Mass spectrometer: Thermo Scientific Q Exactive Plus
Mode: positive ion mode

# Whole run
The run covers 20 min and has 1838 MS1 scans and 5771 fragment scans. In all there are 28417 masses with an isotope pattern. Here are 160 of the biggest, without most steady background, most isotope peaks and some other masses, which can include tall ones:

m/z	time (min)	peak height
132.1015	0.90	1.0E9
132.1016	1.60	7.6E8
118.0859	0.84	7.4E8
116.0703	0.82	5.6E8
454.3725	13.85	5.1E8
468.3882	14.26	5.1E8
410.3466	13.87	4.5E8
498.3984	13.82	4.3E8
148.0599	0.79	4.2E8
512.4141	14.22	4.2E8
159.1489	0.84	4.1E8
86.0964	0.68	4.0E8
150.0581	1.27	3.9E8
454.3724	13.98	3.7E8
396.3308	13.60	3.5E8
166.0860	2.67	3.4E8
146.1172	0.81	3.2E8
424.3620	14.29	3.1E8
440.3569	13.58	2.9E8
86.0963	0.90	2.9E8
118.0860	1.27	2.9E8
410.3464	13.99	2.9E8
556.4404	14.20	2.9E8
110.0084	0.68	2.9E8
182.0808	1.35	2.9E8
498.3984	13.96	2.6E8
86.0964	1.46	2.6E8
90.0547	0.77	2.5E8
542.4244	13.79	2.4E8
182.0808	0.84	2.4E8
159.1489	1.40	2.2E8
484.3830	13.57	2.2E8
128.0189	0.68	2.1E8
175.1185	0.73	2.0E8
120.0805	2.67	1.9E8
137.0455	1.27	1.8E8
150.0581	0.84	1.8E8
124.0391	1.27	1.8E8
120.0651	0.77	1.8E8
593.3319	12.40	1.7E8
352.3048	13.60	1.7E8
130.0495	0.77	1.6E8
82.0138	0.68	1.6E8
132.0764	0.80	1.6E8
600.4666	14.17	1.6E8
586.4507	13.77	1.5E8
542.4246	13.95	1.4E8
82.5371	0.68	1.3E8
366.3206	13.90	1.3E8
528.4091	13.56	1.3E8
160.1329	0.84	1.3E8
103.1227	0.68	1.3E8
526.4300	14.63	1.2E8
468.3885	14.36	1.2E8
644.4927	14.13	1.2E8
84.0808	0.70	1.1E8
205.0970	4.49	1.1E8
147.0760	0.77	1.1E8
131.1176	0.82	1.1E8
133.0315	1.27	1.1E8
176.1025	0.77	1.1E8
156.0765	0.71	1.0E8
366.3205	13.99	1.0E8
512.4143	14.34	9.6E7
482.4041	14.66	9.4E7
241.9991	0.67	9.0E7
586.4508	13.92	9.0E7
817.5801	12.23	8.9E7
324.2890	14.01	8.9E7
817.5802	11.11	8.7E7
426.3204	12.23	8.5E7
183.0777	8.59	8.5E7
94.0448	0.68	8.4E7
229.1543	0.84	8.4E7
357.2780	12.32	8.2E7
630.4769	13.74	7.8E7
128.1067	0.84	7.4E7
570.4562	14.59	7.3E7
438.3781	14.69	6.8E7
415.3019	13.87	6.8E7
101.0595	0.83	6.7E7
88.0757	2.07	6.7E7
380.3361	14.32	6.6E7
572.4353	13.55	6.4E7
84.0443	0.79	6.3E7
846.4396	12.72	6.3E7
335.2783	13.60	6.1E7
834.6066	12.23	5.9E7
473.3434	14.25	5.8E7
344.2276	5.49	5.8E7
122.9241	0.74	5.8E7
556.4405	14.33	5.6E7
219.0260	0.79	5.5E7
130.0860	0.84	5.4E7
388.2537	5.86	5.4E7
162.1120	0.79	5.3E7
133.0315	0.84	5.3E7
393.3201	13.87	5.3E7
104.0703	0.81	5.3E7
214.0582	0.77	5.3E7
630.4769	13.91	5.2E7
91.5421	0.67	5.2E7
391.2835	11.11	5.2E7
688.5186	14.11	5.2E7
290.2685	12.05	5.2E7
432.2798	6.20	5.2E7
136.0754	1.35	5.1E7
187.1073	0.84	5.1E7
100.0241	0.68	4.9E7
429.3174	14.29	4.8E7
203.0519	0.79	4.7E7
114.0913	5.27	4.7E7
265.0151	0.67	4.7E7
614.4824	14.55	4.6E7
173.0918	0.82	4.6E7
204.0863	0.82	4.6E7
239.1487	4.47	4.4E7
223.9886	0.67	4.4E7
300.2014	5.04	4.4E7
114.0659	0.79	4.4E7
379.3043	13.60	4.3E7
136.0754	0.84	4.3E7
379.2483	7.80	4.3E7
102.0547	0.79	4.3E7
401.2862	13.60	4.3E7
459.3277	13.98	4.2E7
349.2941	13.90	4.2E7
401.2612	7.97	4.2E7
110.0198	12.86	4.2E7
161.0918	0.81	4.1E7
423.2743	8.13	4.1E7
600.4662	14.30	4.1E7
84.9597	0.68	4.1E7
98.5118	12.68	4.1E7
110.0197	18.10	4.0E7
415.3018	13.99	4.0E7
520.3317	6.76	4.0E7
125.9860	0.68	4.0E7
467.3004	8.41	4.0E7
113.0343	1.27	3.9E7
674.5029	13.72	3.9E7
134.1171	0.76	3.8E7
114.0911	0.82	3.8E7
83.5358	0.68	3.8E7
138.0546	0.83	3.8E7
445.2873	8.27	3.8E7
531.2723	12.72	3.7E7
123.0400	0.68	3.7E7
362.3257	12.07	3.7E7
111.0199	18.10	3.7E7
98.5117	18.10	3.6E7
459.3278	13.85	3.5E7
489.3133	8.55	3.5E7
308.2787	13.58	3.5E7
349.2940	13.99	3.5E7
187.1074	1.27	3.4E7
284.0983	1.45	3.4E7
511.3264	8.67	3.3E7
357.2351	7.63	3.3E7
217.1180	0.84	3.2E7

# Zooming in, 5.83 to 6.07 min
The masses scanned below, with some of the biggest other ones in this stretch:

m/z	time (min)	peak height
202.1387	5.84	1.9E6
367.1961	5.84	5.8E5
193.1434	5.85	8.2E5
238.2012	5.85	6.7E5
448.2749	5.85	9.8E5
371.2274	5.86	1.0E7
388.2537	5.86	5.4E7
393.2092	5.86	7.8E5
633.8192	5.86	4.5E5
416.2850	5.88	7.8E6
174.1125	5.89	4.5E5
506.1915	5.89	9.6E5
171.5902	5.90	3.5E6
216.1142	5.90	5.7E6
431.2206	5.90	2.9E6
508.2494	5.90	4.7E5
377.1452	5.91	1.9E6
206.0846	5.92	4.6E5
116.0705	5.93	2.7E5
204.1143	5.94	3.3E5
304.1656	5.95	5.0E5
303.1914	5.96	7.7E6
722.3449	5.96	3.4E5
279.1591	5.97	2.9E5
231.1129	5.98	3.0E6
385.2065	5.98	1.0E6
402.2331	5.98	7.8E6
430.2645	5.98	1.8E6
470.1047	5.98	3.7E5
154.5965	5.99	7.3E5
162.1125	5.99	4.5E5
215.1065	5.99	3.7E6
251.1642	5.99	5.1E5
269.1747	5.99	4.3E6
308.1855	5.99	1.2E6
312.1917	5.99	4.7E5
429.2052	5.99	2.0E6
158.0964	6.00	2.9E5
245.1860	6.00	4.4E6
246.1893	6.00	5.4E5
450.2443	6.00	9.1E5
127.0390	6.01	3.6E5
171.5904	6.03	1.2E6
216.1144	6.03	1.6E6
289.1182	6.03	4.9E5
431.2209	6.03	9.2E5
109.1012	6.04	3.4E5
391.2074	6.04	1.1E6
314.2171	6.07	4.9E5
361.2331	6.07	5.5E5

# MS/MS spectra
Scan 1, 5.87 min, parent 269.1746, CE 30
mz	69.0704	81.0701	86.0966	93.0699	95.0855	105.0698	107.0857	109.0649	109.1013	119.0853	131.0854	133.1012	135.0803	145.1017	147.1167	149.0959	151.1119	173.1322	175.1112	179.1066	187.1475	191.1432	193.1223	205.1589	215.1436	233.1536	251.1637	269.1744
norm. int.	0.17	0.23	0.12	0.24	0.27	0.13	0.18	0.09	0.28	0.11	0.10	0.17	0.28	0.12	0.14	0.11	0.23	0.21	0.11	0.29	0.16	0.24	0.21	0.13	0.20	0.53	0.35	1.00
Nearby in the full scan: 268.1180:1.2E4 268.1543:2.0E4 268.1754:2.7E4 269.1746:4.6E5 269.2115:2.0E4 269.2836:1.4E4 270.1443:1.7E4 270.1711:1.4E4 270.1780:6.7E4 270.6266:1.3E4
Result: Precursor loses H2O to 251.1637, 2 H2O to 233.1536, 3 H2O to 215.1436, CH2O2 + H2O to 205.1589. Small ions: 151.1119 C10H15O+, 149.0959 C10H13O+, 147.1167 C11H15+, 135.0803 C9H11O+, 133.1012 C10H13+, 119.0853 C9H11+, 109.1013 C8H13+, 109.0649 C7H9O+, 107.0857 C8H11+, 105.0698 C8H9+, 95.0855 C7H11+, 93.0699 C7H9+, 86.0966 C5H12N+, 81.0701 C6H9+, 69.0704 C5H9+. Often a marker: 86.0966 (leucine or isoleucine immonium); isomers are possible.

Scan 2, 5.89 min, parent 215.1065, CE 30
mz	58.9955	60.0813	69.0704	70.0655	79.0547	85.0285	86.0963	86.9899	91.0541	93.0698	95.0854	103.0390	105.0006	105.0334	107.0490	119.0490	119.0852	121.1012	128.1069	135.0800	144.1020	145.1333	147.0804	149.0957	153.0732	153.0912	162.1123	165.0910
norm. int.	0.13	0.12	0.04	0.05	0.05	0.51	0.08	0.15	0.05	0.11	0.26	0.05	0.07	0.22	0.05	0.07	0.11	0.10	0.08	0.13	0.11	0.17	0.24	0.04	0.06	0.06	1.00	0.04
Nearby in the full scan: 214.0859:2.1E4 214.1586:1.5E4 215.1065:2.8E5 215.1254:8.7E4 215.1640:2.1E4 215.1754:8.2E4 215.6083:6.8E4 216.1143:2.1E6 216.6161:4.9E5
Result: Small ions: 153.0912 C9H13O2+, 135.0800 C9H11O+, 121.1012 C9H13+, 119.0852 C9H11+, 107.0490 C7H7O+, 95.0854 C7H11+, 93.0698 C7H9+, 86.0963 C5H12N+, 85.0285 C4H5O2+, 60.0813 C3H10N+. Often a marker: 85.0285 (the acylcarnitine marker); isomers are possible.

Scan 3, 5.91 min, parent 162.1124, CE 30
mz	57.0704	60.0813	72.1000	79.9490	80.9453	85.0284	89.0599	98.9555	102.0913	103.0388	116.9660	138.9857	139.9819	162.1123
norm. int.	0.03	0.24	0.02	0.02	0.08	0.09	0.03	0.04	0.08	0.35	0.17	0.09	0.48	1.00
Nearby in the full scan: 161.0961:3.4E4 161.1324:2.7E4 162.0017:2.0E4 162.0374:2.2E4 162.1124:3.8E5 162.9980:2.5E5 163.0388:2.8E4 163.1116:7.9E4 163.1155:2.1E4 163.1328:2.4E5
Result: Ion formula C7H16NO3+; adduct and structure open.

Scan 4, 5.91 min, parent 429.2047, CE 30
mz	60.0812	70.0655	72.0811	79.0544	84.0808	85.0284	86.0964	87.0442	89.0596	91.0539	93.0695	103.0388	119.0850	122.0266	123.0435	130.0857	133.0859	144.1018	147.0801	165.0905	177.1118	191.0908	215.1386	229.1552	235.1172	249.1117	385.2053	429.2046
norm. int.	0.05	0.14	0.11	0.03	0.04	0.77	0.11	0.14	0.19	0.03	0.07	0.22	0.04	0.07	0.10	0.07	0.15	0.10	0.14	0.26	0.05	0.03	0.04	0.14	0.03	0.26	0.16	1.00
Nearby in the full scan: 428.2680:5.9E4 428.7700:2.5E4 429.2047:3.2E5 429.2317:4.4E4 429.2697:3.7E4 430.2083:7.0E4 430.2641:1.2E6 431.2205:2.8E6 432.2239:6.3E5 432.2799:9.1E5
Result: Small ions: 144.1018 C7H14NO2+, 133.0859 C6H13O3+, 119.0850 C9H11+, 103.0388 C4H7O3+, 93.0695 C7H9+, 89.0596 C4H9O2+, 87.0442 C4H7O2+, 86.0964 C5H12N+, 85.0284 C4H5O2+, 84.0808 C5H10N+, 72.0811 C4H10N+, 70.0655 C4H8N+, 60.0812 C3H10N+. Often a marker: 133.0859 (polyethylene glycol unit), 89.0596 (polyethylene glycol unit), 85.0284 (the acylcarnitine marker); isomers are possible. Ranked ion formulas (unconfirmed): C20H33N2O6S+, score 0.50.

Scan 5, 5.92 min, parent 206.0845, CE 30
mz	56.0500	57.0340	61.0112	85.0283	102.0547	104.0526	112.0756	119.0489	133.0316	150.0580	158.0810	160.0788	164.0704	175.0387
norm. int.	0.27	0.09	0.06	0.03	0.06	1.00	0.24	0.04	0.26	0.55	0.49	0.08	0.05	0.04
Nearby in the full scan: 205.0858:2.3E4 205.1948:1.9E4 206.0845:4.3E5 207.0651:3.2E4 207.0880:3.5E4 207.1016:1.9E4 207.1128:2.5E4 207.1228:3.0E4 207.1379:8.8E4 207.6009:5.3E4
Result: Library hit: OC(=O)C(CCSC)NC(=O)CC; C8H15NO3S; [M+H]+. Stereochemistry is not determined.
Peaks: 56.0500 C3H6N+; 57.0340 C3H5O+; 61.0112 C2H5S+; 85.0283 C4H5O2+; 102.0547 C4H8NO2+; 104.0526 C4H10NS+; 112.0756 C6H10NO+ (loss of C2H6O2S); 133.0316 C5H9O2S+ from *C(CCSC)C(=O)O; 150.0580 C5H12NO2S+ from *NC(CCSC)C(=O)O; 158.0810 C7H12NO3+ (loss of CH4S); 160.0788 C7H14NOS+ (loss of CH2O2)

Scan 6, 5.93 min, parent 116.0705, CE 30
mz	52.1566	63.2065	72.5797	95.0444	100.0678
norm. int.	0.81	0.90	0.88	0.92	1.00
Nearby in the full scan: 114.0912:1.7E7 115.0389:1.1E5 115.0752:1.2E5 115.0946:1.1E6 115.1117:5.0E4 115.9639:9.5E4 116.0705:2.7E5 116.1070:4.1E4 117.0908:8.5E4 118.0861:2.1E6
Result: Best ion formula, uncertain: C5H10NO2+. This scan alone may not settle the call. Some main peaks are unassigned, so the spectrum may be mixed.

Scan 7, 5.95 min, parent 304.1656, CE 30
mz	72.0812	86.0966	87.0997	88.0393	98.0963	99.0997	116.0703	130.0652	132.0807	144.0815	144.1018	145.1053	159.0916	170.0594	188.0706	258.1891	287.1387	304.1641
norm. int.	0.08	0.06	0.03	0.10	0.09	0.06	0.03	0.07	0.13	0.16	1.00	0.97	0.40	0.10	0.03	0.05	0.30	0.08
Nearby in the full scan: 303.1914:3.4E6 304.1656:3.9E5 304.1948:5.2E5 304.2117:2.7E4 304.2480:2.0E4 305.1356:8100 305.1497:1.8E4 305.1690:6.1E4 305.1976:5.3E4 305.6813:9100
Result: Likely tryptophylvaline, CC(C)C(NC(=O)C(N)Cc1c[nH]c2ccccc12)C(=O)O or a close isomer (C16H21N3O3, [M+H]+). Class: Carboxylic acids and derivatives. This scan alone may not settle the call. The spectrum may be mixed.
Peaks: 72.0812 C4H10N+; 86.0966 C5H12N+; 88.0393 C3H6NO2+; 98.0963 C6H12N+; 130.0652 C9H8N+; 132.0807 C9H10N+; 144.0815 C10H10N+; 144.1018 C7H14NO2+; 159.0916 C10H11N2+; 170.0594 C11H8NO+; 287.1387 C16H19N2O3+ (loss of NH3); 304.1641 C16H22N3O3+ (precursor)

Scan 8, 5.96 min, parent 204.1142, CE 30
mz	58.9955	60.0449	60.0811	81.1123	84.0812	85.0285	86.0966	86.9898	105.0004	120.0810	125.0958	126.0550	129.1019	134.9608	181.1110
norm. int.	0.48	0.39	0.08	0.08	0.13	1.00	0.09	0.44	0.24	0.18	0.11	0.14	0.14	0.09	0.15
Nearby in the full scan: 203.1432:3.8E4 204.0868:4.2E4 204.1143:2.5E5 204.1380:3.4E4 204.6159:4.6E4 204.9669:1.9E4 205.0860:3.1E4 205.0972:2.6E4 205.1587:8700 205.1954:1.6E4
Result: Small ions: 129.1019 C6H13N2O+, 125.0958 C8H13O+, 120.0810 C8H10N+, 86.0966 C5H12N+, 84.0812 C5H10N+, 60.0811 C3H10N+, 60.0449 C2H6NO+. Often a marker: 120.0810 (phenylalanine immonium); isomers are possible.

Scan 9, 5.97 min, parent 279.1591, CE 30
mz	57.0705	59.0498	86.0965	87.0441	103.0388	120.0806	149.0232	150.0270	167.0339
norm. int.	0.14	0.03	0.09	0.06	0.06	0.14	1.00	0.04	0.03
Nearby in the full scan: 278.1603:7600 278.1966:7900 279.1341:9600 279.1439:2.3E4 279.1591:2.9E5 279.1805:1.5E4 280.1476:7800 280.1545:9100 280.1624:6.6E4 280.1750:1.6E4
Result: Ranked ion formulas (unconfirmed): C16H23O4+, score 0.67. If right, neutral C16H22O4, [M+H]+. Assuming C16H23O4+: fragment formulas: 149.0232 C8H5O3+, 103.0388 C4H7O3+, 87.0441 C4H7O2+, 57.0705 C4H9+.

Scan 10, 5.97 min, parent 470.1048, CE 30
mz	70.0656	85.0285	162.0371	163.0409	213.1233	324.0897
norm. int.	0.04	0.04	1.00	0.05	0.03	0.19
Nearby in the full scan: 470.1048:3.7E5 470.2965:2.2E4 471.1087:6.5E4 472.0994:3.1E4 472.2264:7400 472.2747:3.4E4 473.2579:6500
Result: Ranked ion formulas (unconfirmed): C19H24N3O7S2+, score 0.55. If right, neutral C19H23N3O7S2, [M+H]+. Assuming C19H24N3O7S2+: assigned product ions: 324.0897 C15H18NO5S+, 162.0371 C9H8NS+, 70.0656 C4H8N+.

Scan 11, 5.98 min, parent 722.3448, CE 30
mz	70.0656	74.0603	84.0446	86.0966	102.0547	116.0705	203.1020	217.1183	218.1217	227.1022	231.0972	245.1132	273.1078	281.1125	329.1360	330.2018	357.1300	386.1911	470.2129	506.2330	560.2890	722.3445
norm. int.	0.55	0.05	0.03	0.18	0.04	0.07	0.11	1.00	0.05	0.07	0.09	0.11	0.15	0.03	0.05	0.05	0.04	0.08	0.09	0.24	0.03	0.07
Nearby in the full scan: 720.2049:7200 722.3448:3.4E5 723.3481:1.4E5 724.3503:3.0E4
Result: Small ions: 116.0705 C5H10NO2+, 86.0966 C5H12N+, 70.0656 C4H8N+. Often a marker: 86.0966 (leucine or isoleucine immonium), 70.0656 (proline immonium); isomers are possible. Ranked ion formulas (unconfirmed): C33H53N3NaO13+, score 0.48.

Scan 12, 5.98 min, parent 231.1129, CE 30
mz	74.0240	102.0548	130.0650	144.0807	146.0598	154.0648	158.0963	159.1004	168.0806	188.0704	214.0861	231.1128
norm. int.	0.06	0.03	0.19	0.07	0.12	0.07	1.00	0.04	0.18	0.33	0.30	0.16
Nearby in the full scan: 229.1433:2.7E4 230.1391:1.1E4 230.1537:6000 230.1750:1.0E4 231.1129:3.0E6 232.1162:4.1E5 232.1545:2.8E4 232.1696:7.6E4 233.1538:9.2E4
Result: Putatively Tetrahydroharman-3-carboxylic acid (C13H14N2O2, [M+H]+): CC1NC(C(=O)O)Cc2c1[nH]c1ccccc21.
Peaks: 74.0240 C2H4NO2+; 102.0548 C4H8NO2+; 130.0650 C9H8N+ indolylmethyl (quinolinium); 144.0807 C10H10N+ (loss of C3H5NO2); 146.0598 C9H8NO+ (loss of C4H7NO); 154.0648 C11H8N+ (loss of C2H7NO2); 158.0963 C11H12N+ (loss of C2H3NO2); 168.0806 C12H10N+ (loss of CH5NO2); 188.0704 C11H10NO2+ (loss of C2H5N); 214.0861 C13H12NO2+ (loss of NH3); 231.1128 C13H15N2O2+ (precursor)

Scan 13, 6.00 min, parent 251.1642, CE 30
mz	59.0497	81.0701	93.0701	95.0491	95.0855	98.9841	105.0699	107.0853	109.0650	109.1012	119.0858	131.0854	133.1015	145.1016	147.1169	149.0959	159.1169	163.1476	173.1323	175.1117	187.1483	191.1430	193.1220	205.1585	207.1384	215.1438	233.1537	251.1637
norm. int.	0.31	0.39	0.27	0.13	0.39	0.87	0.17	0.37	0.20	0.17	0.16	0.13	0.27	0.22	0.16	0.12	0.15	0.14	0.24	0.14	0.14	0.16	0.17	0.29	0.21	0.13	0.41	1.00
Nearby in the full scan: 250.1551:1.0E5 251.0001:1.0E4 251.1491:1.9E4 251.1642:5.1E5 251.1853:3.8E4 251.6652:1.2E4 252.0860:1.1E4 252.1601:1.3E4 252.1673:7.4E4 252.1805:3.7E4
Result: Precursor loses H2O to 233.1537, CH2O2 to 205.1585, C2H4O2 to 191.1430, CH2O2 + H2O to 187.1483. Small ions: 173.1323 C13H17+, 163.1476 C12H19+, 159.1169 C12H15+, 149.0959 C10H13O+, 147.1169 C11H15+, 145.1016 C11H13+, 133.1015 C10H13+, 131.0854 C10H11+, 119.0858 C9H11+, 109.1012 C8H13+, 109.0650 C7H9O+, 107.0853 C8H11+, 105.0699 C8H9+, 95.0855 C7H11+, 95.0491 C6H7O+, 93.0701 C7H9+, 81.0701 C6H9+, 59.0497 C3H7O+.

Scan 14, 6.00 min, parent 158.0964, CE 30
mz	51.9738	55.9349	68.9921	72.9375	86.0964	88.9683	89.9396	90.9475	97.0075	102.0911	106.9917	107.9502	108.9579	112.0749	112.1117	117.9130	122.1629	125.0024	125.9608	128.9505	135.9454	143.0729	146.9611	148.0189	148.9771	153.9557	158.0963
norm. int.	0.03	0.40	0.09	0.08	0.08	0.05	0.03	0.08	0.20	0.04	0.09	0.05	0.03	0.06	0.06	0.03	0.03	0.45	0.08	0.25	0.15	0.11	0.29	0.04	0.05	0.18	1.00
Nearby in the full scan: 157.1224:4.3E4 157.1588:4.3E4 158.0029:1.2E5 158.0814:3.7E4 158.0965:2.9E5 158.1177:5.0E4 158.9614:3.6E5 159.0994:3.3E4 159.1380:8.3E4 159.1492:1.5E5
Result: Ion formula C11H12N+; adduct and structure open. Possibly formed in the source. Some main peaks are unassigned, so the spectrum may be mixed.

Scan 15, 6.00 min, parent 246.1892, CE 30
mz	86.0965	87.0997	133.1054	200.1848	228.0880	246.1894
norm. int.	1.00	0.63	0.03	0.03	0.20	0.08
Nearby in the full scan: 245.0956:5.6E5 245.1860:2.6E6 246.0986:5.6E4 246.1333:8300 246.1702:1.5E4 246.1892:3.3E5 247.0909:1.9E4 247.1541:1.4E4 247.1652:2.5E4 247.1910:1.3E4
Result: Tentatively CC(C)CC(NC(=O)C(N)C(C)(C)C)C(=O)O or a related isomer (C12H24N2O3, [M+H]+). What was isolated is the M+1 isotope of that ion.

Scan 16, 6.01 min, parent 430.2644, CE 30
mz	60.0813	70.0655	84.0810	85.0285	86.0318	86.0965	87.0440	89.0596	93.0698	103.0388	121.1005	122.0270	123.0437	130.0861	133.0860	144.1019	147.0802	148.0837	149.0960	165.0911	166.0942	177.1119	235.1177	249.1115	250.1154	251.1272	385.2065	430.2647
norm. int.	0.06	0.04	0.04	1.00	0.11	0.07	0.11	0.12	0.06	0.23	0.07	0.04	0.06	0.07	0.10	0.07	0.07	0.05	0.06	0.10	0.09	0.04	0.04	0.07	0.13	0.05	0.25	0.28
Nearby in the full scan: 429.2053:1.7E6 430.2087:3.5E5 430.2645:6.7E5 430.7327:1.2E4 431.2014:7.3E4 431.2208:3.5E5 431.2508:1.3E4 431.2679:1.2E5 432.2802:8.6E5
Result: Likely formula C18H36O10 ([M+NH4]+, ion C18H40NO10+). This scan alone may not settle the call.
Ranked candidates for C18H36O10 [M+NH4]+: CCOC(=O)COCCOCCOCCOCCOCCOCCOCCO, p=0.28; COC(=O)CCOCCOCCOCCOCCOCCOCCOCCO, p=0.11; not listed, p=0.61
Peaks: 85.0285 C4H5O2+; 87.0440 C4H7O2+; 89.0596 C4H9O2+; 93.0698 C7H9+; 103.0388 C4H7O3+; 121.1005 C9H13+; 123.0437 C7H7O2+; 133.0860 C6H13O3+; 147.0802 C10H11O+; 149.0960 C10H13O+; 165.0911 C10H13O2+; 177.1119 C8H17O4+; 385.2065 C16H33O10+ (loss of C2H7N); 430.2647 C18H40NO10+ (precursor)

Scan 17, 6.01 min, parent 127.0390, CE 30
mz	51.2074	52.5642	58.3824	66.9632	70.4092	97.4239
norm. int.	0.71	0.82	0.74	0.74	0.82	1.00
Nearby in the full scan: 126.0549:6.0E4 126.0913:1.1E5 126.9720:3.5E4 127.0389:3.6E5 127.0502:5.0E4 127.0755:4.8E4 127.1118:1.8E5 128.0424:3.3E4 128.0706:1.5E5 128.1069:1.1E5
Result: Best ion formula, uncertain: C6H7O3+. Another ion of the same compound would help confirm this. Some main peaks are unassigned, so the spectrum may be mixed.

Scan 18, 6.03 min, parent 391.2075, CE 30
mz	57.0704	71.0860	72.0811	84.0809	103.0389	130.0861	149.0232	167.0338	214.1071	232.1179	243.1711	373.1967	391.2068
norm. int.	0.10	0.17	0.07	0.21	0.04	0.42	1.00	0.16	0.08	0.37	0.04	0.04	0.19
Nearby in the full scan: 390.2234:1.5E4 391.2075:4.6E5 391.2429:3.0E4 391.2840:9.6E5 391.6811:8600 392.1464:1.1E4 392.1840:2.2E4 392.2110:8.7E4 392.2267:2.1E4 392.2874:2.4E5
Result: Best ion formula, uncertain: C17H31N2O8+. This spectrum alone may not be enough to confirm it. The spectrum may be mixed.
Peaks: 57.0704 C4H9+; 71.0860 C5H11+; 72.0811 C4H10N+; 84.0809 C5H10N+; 130.0861 C6H12NO2+; 149.0232 C8H5O3+; 167.0338 C8H7O4+; 214.1071 C10H16NO4+; 232.1179 C10H18NO5+; 391.2068 C17H31N2O8+ (precursor)

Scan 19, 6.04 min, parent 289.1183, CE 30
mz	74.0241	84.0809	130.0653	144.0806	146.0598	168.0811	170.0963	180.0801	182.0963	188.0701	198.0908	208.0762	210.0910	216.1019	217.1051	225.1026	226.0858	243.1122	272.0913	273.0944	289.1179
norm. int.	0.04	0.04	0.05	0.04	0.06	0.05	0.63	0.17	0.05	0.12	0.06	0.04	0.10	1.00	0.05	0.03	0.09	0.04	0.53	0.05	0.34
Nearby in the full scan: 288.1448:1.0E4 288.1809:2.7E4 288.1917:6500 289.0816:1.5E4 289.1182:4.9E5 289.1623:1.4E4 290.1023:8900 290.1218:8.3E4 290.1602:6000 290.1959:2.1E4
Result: Tentatively O=C(O)CCC1NC(C(=O)O)Cc2c1[nH]c1ccccc21 (C15H16N2O4, [M+H]+).
Ranked candidates for C15H16N2O4 [M+H]+: O=C(O)CCC1NC(C(=O)O)Cc2c1[nH]c1ccccc21, p=0.59; O=C(O)CCC1(C(=O)O)NCCc2c1[nH]c1ccccc21, p=0.04; not listed, p=0.37
Peaks: 130.0653 C9H8N+; 146.0598 C9H8NO+; 168.0811 C12H10N+; 170.0963 C12H12N+; 180.0801 C13H10N+; 182.0963 C13H12N+; 188.0701 C11H10NO2+; 198.0908 C13H12NO+ (loss of C2H5NO3); 208.0762 C14H10NO+; 210.0910 C14H12NO+ (loss of CH5NO3); 216.1019 C13H14NO2+ (loss of C2H3NO2); 226.0858 C14H12NO2+ (loss of CH5NO2); 243.1122 C14H15N2O2+ (loss of CH2O2); 272.0913 C15H14NO4+ (loss of NH3); 289.1179 C15H17N2O4+ (precursor)

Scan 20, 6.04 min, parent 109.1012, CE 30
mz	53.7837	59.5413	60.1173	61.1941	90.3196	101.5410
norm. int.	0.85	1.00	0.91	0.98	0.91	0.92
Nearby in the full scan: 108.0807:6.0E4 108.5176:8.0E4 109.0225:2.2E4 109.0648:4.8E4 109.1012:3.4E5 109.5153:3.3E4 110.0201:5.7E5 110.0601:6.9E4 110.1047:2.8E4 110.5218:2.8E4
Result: Best ion formula, uncertain: C8H13+. Possibly formed in the source. Some main peaks are unassigned, so the spectrum may be mixed.

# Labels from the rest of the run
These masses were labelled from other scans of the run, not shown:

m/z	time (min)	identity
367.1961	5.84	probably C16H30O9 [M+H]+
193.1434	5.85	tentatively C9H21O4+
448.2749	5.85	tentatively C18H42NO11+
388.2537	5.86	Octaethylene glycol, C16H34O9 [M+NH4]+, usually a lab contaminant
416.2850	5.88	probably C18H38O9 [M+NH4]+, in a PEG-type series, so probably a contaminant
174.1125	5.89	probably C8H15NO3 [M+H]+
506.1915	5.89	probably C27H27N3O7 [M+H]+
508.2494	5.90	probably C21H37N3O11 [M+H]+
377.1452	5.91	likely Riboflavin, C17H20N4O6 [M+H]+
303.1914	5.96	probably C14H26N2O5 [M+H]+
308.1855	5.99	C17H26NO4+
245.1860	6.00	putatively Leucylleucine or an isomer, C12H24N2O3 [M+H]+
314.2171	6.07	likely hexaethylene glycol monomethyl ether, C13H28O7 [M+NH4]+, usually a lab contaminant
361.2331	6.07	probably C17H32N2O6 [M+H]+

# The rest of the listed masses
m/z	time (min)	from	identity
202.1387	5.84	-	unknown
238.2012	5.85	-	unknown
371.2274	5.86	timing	probably [M+H]+ of the molecule that gives 388.2537 (Octaethylene glycol), usually a lab contaminant
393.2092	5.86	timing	probably [M+Na]+ of the molecule that gives 388.2537 (Octaethylene glycol), usually a lab contaminant
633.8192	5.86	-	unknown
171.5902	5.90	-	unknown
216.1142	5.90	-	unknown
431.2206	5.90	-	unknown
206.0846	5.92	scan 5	putatively CCC(=O)NC(CCSC)C(=O)O, C8H15NO3S [M+H]+
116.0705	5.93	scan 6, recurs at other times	tentatively C5H10NO2+ (the spectrum may be mixed) (perhaps background, or a peak's tail)
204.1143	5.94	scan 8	unknown
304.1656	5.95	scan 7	likely tryptophylvaline or an isomer, C16H21N3O3 [M+H]+ (the spectrum may be mixed)
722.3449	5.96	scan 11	unknown
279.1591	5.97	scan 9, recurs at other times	unknown (perhaps background, or a peak's tail)
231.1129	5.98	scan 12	putatively Tetrahydroharman-3-carboxylic acid, C13H14N2O2 [M+H]+
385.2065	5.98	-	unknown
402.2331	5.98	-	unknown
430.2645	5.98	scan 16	probably C18H36O10 [M+NH4]+
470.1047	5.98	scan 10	unknown
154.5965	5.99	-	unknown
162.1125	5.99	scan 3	probably C7H16NO3+
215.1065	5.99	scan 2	unknown
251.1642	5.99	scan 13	unknown
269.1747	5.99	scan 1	unknown
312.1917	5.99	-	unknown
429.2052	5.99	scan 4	unknown
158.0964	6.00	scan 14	probably C11H12N+ (the spectrum may be mixed)
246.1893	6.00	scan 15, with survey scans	probably an isotope peak of 245.1860
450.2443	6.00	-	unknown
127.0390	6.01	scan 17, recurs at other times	tentatively C6H7O3+ (the spectrum may be mixed) (perhaps background, or a peak's tail)
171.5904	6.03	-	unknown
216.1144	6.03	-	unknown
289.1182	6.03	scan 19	tentatively O=C(O)CCC1NC(C(=O)O)Cc2c1[nH]c1ccccc21, C15H16N2O4 [M+H]+
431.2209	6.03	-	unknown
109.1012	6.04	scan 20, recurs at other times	tentatively C8H13+ (the spectrum may be mixed) (perhaps background, or a peak's tail)
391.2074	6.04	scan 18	tentatively C17H31N2O8+ (the spectrum may be mixed)

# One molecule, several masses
- At 5.86 min, 3 masses probably come from one molecule, Octaethylene glycol (C16H34O9), usually a lab contaminant: 388.2537 [M+NH4]+, 371.2274 [M+H]+ and 393.2092 [M+Na]+.